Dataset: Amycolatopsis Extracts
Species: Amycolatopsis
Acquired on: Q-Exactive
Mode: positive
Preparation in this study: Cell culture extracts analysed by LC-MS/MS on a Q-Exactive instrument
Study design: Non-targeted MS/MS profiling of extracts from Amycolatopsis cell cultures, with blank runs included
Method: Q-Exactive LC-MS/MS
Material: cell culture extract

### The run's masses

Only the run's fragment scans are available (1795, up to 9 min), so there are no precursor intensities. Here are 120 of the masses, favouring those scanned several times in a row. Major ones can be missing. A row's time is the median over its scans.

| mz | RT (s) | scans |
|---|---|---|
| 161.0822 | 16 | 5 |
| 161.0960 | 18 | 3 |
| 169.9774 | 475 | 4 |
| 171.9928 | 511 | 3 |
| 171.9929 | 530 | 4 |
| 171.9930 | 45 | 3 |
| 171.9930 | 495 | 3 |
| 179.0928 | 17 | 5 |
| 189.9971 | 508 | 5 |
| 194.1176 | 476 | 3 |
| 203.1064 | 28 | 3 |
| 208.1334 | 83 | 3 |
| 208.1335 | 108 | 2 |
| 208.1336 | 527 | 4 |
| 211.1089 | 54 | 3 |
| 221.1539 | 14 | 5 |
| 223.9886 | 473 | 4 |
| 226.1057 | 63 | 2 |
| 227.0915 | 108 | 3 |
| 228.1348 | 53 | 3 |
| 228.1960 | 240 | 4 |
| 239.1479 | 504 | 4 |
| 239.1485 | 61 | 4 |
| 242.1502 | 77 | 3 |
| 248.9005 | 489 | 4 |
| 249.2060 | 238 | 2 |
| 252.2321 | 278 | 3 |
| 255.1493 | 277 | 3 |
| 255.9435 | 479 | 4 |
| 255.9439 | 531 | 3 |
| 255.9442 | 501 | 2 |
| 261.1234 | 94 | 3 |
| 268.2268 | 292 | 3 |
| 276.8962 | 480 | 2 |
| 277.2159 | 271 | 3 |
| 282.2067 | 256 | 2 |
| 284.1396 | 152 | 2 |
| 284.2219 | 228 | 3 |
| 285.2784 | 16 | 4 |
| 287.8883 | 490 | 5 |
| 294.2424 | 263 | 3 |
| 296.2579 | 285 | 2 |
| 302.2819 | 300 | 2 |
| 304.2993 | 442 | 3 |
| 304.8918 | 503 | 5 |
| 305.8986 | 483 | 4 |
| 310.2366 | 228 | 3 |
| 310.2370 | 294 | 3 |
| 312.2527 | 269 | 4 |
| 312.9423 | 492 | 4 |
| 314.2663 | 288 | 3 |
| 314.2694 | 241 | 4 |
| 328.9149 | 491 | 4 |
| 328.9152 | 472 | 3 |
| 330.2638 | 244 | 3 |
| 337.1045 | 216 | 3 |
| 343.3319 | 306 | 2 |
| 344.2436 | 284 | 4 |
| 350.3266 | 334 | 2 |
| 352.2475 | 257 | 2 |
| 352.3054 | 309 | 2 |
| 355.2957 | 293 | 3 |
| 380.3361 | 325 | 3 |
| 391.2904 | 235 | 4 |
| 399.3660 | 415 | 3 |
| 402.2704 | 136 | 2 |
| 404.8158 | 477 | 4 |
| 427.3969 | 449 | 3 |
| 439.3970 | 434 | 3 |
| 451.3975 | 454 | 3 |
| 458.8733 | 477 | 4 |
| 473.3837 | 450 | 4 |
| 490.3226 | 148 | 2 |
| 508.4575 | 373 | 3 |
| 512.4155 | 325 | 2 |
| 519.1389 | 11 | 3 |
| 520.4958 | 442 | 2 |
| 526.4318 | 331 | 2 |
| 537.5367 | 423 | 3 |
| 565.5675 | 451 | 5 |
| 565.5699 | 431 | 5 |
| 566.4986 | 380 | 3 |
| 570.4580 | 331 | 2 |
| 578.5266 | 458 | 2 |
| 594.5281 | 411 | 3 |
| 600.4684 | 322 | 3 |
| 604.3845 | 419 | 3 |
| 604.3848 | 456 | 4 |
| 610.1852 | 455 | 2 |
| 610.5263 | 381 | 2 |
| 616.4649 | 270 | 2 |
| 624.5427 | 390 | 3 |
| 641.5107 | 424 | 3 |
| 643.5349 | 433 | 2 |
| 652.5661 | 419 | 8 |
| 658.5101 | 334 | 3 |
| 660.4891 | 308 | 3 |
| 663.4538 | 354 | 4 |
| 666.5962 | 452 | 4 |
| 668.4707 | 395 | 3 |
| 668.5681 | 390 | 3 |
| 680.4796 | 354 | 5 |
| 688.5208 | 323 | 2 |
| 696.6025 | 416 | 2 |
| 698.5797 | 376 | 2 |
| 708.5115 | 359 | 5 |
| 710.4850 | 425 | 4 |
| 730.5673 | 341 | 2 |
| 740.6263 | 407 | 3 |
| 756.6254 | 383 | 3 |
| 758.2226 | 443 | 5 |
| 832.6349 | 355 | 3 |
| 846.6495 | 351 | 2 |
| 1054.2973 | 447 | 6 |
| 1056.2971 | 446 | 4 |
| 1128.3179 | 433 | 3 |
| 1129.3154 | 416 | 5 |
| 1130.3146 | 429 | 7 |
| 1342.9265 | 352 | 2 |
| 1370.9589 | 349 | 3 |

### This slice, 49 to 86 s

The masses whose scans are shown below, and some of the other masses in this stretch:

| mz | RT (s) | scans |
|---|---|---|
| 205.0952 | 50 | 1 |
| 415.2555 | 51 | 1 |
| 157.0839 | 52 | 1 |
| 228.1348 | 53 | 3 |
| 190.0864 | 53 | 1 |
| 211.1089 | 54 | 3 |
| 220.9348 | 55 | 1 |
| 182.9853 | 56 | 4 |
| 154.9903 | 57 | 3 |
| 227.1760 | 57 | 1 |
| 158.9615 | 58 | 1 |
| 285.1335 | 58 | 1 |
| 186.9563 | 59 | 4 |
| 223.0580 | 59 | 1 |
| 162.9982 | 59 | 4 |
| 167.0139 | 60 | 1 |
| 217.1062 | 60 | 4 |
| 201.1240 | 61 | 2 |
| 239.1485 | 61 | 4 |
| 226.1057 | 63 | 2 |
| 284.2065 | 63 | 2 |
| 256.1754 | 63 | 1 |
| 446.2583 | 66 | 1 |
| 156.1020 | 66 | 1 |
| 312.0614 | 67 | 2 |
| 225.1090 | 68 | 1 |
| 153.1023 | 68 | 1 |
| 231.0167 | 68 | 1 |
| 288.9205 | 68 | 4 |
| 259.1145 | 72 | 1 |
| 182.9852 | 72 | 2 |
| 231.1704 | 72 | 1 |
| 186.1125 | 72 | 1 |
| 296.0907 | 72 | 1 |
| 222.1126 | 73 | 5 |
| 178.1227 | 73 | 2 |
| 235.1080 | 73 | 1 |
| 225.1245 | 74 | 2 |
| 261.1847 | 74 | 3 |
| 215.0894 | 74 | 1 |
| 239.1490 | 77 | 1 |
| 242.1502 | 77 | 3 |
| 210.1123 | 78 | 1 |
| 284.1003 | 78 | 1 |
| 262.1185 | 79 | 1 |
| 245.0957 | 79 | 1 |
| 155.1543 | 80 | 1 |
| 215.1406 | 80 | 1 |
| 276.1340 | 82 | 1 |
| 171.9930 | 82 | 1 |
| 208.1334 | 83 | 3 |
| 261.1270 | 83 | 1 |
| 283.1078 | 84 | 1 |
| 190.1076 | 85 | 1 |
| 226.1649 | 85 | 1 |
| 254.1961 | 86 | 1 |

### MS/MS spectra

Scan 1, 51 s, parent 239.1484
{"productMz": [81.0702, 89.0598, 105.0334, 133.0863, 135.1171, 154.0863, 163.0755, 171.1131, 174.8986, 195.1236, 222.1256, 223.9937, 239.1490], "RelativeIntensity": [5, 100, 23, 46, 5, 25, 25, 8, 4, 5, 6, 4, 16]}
Likely pentaethylene glycol, OCCOCCOCCOCCOCCO or a close isomer (C10H22O6, [M+H]+). (p = 0.77).
Candidates for C10H22O6 [M+H]+, with the chance of each: 43% pentaethylene glycol, OCCOCCOCCOCCOCCO; 57% other

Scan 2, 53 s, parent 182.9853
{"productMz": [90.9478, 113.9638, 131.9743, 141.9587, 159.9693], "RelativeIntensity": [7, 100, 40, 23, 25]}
Likely inorganic or metal-containing ion. (p = 0.80)

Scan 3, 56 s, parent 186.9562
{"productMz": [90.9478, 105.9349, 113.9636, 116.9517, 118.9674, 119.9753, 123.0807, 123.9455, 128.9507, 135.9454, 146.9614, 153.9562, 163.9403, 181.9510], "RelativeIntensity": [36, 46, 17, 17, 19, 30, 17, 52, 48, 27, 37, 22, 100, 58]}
Likely inorganic or metal-containing ion. (p = 0.80)

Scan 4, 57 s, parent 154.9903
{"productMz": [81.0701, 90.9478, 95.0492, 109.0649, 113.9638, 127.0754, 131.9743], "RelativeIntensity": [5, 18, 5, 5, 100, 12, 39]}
Probably not a sample metabolite as such: iron adduct ion, FeC4H7N2O+. (p = 0.92)

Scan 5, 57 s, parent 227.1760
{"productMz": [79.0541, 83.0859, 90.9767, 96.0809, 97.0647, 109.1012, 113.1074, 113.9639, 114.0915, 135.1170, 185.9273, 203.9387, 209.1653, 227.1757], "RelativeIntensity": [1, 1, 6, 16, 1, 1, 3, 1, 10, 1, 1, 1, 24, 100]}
Ion formula C12H23N2O2+; adduct and structure open. (p = 1.00)

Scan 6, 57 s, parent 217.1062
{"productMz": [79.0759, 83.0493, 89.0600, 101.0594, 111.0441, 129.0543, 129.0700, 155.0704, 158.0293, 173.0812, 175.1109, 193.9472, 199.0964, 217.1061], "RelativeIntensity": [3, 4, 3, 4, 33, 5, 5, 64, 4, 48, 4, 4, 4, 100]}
Assigned ions: 173.0812 C8H13O4+, 155.0704 C8H11O3+, 129.0543 C6H9O3+, 111.0441 C6H7O2+. Tentatively Lactone G (AA-DEG), O=C1CCCCC(=O)OCCOCCO1 or a related isomer (C10H16O5, [M+H]+). (p = 0.61).
Candidates for C10H16O5 [M+H]+, with the chance of each: 38% Lactone G (AA-DEG), O=C1CCCCC(=O)OCCOCCO1; 62% other

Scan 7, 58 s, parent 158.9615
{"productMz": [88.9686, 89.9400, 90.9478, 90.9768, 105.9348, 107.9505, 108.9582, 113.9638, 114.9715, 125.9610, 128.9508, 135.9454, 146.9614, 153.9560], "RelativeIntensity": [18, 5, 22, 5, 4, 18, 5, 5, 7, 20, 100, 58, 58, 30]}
Likely salt cluster ion. (p = 0.80)

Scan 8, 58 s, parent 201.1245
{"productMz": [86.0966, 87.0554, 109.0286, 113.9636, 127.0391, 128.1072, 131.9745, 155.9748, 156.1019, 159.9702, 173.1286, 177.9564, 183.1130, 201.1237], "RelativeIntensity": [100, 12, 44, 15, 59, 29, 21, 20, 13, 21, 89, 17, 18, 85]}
Likely formula C9H16N2O3 ([M+H]+, ion C9H17N2O3+). This scan alone may not settle the call. (p = 0.77).
Candidates, with the chance of each: 27% CC(C)CC1N=C(O)C(CO)N=C1O as [M+H]+; 12% Cyclo-(Ile-Ser), CCC(C)C1NC(=O)C(CO)NC1=O as [M+H]+; 4% Serylleucine, CC(C)CC(NC(=O)C(N)CO)C(=O)O as [M+H-H2O]+; 57% other

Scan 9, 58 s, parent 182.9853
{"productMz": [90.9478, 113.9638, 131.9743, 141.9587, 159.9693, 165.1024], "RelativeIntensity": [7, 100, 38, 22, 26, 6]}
Likely inorganic or metal-containing ion. (p = 0.80)

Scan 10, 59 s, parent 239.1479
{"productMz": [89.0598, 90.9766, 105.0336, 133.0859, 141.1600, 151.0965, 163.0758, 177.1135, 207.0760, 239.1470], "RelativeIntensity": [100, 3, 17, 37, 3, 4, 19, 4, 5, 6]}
Ion formula C10H23O6+; adduct and structure open. May be an in-source fragment. (p = 1.00)

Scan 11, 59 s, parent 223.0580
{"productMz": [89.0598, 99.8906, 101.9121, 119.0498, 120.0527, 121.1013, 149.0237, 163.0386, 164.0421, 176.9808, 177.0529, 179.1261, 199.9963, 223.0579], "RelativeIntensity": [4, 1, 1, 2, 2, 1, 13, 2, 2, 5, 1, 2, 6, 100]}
Best ion formula, uncertain: C9H12NaO5+. This ion alone may not settle the call. (p = 0.84)

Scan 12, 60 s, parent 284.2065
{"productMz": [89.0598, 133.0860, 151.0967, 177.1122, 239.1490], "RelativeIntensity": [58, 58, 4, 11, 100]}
[M+NH4]+ of C12H26O6; best candidate, uncertain: 3,6,9,12,15-Pentaoxaheptadecan-1-ol, CCOCCOCCOCCOCCOCCO. (p = 0.55).
Candidates for C12H26O6 [M+NH4]+, with the chance of each: 55% 3,6,9,12,15-Pentaoxaheptadecan-1-ol, CCOCCOCCOCCOCCOCCO; 45% other

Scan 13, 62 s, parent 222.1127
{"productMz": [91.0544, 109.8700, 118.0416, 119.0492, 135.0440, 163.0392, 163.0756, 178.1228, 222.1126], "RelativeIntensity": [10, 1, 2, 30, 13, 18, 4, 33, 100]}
Fragments: 178.1228 C11H16NO+, 119.0492 C8H7O+. Ion formula C12H16NO3+; adduct and structure open. (p = 1.00)

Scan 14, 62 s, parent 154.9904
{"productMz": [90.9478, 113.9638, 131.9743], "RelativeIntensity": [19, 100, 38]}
Probably not a sample metabolite as such: iron adduct ion, FeC4H7N2O+. (p = 0.92)

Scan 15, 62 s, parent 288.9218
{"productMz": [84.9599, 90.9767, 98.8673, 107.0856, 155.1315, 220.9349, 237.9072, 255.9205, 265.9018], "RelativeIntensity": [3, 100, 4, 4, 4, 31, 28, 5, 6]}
Likely inorganic or metal-containing ion. (p = 0.80)

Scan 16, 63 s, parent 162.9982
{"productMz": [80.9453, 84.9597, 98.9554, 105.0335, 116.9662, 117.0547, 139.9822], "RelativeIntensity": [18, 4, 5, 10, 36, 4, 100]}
Likely inorganic or metal-containing ion. (p = 0.80)

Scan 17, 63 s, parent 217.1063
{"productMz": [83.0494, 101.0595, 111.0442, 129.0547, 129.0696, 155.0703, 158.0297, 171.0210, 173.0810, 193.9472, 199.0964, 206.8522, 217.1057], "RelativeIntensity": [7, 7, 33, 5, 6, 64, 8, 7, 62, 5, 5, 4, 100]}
Ranked ion formulas (unconfirmed): C10H17O5+ 0.73. Top candidate: [M+H]+ of C10H16O5. Fragments with one fitting formula: 155.0703 C8H11O3+, 129.0547 C6H9O3+, 111.0442 C6H7O2+, 101.0595 C5H9O2+, 83.0494 C5H7O+.

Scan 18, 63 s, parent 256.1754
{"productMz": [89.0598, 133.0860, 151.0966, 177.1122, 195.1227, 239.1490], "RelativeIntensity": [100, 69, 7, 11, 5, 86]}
Comes out with scan 1, and together they fit one molecule, C10H22O6, as [M+H]+ there and [M+NH4]+ here. C10H22O6, seen as [M+NH4]+; assigned to pentaethylene glycol, OCCOCCOCCOCCOCCO. (p = 0.91). Class: Organooxygen compounds.
Candidates for C10H22O6 [M+NH4]+, with the chance of each: 91% pentaethylene glycol, OCCOCCOCCOCCOCCO; 9% other

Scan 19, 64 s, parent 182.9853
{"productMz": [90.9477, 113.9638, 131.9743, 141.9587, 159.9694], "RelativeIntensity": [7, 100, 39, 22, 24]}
Likely inorganic or metal-containing ion. (p = 0.80)

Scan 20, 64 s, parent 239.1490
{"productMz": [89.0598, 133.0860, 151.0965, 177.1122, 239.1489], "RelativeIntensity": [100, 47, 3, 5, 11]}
Fragment formulas: 177.1122 C8H17O4+, 133.0860 C6H13O3+, 89.0598 C4H9O2+. Ion formula C10H23O6+; adduct and structure open. May be an in-source fragment. (p = 1.00)

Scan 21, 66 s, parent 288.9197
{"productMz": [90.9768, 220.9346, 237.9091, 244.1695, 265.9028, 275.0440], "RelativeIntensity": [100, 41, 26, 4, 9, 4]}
Likely inorganic or metal-containing ion. (p = 0.80)

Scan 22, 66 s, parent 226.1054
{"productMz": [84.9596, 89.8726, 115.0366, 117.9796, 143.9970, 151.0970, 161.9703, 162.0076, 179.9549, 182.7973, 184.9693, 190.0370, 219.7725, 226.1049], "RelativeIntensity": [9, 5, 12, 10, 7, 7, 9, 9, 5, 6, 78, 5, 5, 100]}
Best ion formula, uncertain: C9H17NNaO4+. This ion alone may not settle the call.

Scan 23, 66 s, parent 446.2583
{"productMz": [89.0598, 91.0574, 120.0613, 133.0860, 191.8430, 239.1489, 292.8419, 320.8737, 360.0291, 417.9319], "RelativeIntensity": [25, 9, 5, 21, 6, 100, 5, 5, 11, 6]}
Ranked ion formulas (unconfirmed): C22H40NO6S+ 0.13. Fragments with one fitting formula: 133.0860 C6H13O3+, 89.0598 C4H9O2+.

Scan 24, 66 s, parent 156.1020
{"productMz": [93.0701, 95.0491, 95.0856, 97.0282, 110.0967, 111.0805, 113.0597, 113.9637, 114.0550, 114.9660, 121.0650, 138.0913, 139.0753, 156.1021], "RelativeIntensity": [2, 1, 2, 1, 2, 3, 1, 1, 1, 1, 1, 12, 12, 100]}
Peaks explained: 139.0753 C8H11O2+, 138.0913 C8H12NO+. Ion formula C8H14NO2+; adduct and structure open. (p = 1.00)

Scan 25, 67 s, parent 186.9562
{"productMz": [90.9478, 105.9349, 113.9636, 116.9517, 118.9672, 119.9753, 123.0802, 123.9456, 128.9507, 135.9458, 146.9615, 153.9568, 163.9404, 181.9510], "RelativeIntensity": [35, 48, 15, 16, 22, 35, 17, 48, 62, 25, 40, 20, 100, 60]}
Likely inorganic or metal-containing ion. (p = 0.80)

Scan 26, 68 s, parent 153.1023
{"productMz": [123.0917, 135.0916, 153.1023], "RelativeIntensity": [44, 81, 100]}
Likely formula C8H12N2O ([M+H]+, ion C8H13N2O+). (p = 0.96)

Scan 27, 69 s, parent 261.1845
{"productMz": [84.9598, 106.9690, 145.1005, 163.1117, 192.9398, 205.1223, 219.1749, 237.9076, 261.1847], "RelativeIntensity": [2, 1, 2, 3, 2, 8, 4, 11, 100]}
Best ion formula, uncertain: C17H25O2+. The call may need more than this one scan. (p = 0.72)

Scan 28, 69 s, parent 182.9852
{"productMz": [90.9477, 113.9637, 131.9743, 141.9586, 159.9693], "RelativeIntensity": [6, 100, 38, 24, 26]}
Likely inorganic or metal-containing ion. (p = 0.80)

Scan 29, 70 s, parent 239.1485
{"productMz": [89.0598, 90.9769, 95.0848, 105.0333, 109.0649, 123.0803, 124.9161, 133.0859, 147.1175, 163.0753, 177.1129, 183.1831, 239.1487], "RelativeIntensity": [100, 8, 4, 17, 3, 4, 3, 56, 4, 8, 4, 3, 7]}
Peaks explained: 133.0859 C6H13O3+, 89.0598 C4H9O2+. Likely pentaethylene glycol, OCCOCCOCCOCCOCCO (C10H22O6, [M+H]+). (p = 0.86).
Candidates for C10H22O6 [M+H]+, with the chance of each: 86% pentaethylene glycol, OCCOCCOCCOCCOCCO; 14% other

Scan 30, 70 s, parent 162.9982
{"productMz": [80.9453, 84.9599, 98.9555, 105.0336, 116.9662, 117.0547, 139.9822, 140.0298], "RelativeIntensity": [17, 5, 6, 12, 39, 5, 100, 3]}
Likely inorganic or metal-containing ion. (p = 0.80)

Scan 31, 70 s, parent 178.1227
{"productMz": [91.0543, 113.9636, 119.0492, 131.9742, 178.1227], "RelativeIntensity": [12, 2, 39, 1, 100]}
Ion formula C11H16NO+; adduct and structure open. (p = 1.00).
Candidates for C11H16NO [M]+, with the chance of each: 14% trimethyl(phenacyl)azanium, C[N+](C)(C)CC(=O)c1ccccc1; 9% (2-formylphenyl)methyl-trimethylazanium, C[N+](C)(C)Cc1ccccc1C=O; 7% trimethyl-(4-methylbenzoyl)azanium, Cc1ccc(C(=O)[N+](C)(C)C)cc1; 6% [(E)-2-(4-hydroxyphenyl)ethenyl]-trimethylazanium, C[N+](C)(C)C=Cc1ccc(O)cc1; 64% other

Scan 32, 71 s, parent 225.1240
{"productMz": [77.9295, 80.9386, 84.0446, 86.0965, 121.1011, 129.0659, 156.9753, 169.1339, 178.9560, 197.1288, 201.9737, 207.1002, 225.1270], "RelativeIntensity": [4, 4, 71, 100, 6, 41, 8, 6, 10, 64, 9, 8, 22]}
Assigned product ions: 197.1288 C10H17N2O2+, 129.0659 C5H9N2O2+, 86.0965 C5H12N+, 84.0446 C4H6NO+. Ion formula C11H17N2O3+; adduct and structure open. (p = 1.00).
Candidates, with the chance of each: 14% Pyroglutamylleucine, CC(C)CC(NC(=O)C1CCC(=O)N1)C(=O)O as [M+H-H2O]+; 13% CC(C)CC1NC(=O)C(CCC(=O)O)NC1=O as [M+H-H2O]+; 3% CC(C)CC1NC(=O)C2CC(=O)CN2C1=O as [M+H]+ (in silico); 70% other

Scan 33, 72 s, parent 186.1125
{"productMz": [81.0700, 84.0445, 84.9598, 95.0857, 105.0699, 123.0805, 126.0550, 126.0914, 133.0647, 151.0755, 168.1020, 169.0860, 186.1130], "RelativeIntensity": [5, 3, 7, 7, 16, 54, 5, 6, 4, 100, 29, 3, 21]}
Ion formula C9H16NO3+; adduct and structure open. (p = 1.00)

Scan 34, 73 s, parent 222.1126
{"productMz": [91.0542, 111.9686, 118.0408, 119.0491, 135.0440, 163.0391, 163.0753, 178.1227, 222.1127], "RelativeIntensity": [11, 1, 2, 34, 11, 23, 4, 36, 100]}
Ion formula C12H16NO3+; adduct and structure open. (p = 1.00)

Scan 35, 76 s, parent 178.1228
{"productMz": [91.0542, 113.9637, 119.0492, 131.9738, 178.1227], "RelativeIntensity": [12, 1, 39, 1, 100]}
Ion formula C11H16NO+; adduct and structure open. (p = 1.00).
Candidates for C11H16NO [M]+, with the chance of each: 14% trimethyl(phenacyl)azanium, C[N+](C)(C)CC(=O)c1ccccc1; 9% (2-formylphenyl)methyl-trimethylazanium, C[N+](C)(C)Cc1ccccc1C=O; 7% trimethyl-(4-methylbenzoyl)azanium, Cc1ccc(C(=O)[N+](C)(C)C)cc1; 6% [(E)-2-(4-hydroxyphenyl)ethenyl]-trimethylazanium, C[N+](C)(C)C=Cc1ccc(O)cc1; 64% other

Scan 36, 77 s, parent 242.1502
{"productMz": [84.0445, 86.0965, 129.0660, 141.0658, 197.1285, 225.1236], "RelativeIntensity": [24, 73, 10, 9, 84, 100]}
Tentatively CC(C)CC1NC(=O)C(CCC(N)=O)NC1=O or a related isomer (C11H19N3O3, [M+H]+). (p = 0.64) Class: Carboxylic acids and derivatives.

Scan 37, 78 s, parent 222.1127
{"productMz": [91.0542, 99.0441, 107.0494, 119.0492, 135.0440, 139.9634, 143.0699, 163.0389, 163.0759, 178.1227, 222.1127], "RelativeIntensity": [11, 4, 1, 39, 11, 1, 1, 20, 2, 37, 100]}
Ion formula C12H16NO3+; adduct and structure open. (p = 1.00)

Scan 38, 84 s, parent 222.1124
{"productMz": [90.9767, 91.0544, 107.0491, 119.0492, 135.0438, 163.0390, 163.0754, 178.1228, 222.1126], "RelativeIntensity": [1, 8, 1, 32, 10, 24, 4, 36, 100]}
Ion formula C12H16NO3+; adduct and structure open. (p = 1.00)

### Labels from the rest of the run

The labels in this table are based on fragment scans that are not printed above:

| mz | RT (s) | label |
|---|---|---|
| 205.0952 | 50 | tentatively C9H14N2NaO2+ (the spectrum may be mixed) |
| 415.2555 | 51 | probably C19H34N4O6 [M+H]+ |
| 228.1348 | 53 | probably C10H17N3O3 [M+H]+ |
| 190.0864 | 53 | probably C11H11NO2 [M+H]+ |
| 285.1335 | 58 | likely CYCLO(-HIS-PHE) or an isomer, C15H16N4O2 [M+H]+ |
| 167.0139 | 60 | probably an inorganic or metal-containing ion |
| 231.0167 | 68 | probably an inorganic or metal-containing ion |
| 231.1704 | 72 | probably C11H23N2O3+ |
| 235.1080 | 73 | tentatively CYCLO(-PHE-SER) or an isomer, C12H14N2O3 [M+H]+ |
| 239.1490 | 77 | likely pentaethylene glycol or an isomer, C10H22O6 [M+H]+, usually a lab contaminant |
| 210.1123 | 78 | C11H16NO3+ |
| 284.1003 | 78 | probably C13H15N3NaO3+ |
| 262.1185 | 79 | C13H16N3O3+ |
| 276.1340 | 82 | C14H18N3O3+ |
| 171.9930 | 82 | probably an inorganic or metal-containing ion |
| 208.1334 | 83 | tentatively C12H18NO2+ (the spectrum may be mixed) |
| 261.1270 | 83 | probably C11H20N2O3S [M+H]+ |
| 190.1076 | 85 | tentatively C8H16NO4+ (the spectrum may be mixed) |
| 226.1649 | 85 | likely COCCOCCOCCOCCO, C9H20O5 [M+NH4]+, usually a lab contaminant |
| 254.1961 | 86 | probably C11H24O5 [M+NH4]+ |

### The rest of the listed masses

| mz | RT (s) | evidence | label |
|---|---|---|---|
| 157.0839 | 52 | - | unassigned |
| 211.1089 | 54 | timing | probably [M+H-NH3]+ of the molecule that gives 228.1348 (C10H17N3O3) |
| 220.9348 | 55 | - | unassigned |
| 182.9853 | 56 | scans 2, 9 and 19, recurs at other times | probably an inorganic or metal-containing ion (perhaps background, or a peak's tail) |
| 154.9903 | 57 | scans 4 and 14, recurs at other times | probably an iron adduct ion (perhaps background, or a peak's tail) |
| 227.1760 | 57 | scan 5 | C12H23N2O2+ |
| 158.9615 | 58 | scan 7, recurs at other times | probably a salt cluster ion (perhaps background, or a peak's tail) |
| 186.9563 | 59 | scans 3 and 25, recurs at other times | probably an inorganic or metal-containing ion (perhaps background, or a peak's tail) |
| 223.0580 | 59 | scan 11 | tentatively C9H12NaO5+ |
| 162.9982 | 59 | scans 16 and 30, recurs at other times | probably an inorganic or metal-containing ion (perhaps background, or a peak's tail) |
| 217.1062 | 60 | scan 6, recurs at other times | tentatively Lactone G (AA-DEG) or an isomer, C10H16O5 [M+H]+, usually a lab contaminant (perhaps background, or a peak's tail) |
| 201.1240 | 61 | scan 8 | probably C9H16N2O3 [M+H]+ |
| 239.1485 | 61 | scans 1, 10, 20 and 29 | likely pentaethylene glycol or an isomer, C10H22O6 [M+H]+, usually a lab contaminant |
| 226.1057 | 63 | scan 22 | tentatively C9H17NNaO4+ |
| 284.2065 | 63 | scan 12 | tentatively 3,6,9,12,15-Pentaoxaheptadecan-1-ol, C12H26O6 [M+NH4]+, usually a lab contaminant |
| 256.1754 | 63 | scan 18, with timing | probably [M+NH4]+ of the molecule that gives 239.1485 (likely pentaethylene glycol or an isomer), usually a lab contaminant |
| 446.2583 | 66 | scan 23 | unassigned |
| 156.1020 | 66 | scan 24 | C8H14NO2+ |
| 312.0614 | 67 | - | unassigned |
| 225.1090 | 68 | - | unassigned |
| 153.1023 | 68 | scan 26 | probably C8H12N2O [M+H]+ |
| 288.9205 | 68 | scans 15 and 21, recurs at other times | probably an inorganic or metal-containing ion (perhaps background, or a peak's tail) |
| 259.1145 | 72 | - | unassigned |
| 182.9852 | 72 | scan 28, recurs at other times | probably an inorganic or metal-containing ion (perhaps background, or a peak's tail) |
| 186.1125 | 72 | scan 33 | C9H16NO3+ |
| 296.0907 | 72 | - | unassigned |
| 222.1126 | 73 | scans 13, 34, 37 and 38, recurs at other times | C12H16NO3+ (perhaps background, or a peak's tail) |
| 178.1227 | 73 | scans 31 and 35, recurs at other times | C11H16NO+ (perhaps background, or a peak's tail) |
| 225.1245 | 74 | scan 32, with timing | probably [M+H-NH3]+ of the molecule that gives 242.1502 (tentatively CC(C)CC1NC(=O)C(CCC(N)=O)NC1=O or an isomer) |
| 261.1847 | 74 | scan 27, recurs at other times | tentatively C17H25O2+ (perhaps background, or a peak's tail) |
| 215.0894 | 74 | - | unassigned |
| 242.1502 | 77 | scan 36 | tentatively CC(C)CC1NC(=O)C(CCC(N)=O)NC1=O or an isomer, C11H19N3O3 [M+H]+ |
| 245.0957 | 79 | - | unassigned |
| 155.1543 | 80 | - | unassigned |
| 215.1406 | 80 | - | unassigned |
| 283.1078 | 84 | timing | probably [M+Na]+ of the molecule that gives 261.1270 (C11H20N2O3S) |

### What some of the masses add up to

- At 53 s, 2 masses probably come from one molecule, C10H17N3O3: 228.1348 [M+H]+ and 211.1089 [M+H-NH3]+.
- At 61 s, 2 masses probably come from one molecule, likely pentaethylene glycol or an isomer (C10H22O6), usually a lab contaminant: 239.1485 [M+H]+ and 256.1754 [M+NH4]+.
- At 77 s, 2 masses probably come from one molecule, tentatively CC(C)CC1NC(=O)C(CCC(N)=O)NC1=O or an isomer (C11H19N3O3): 242.1502 [M+H]+ and 225.1245 [M+H-NH3]+.
- At 83 s, 2 masses probably come from one molecule, C11H20N2O3S: 261.1270 [M+H]+ and 283.1078 [M+Na]+.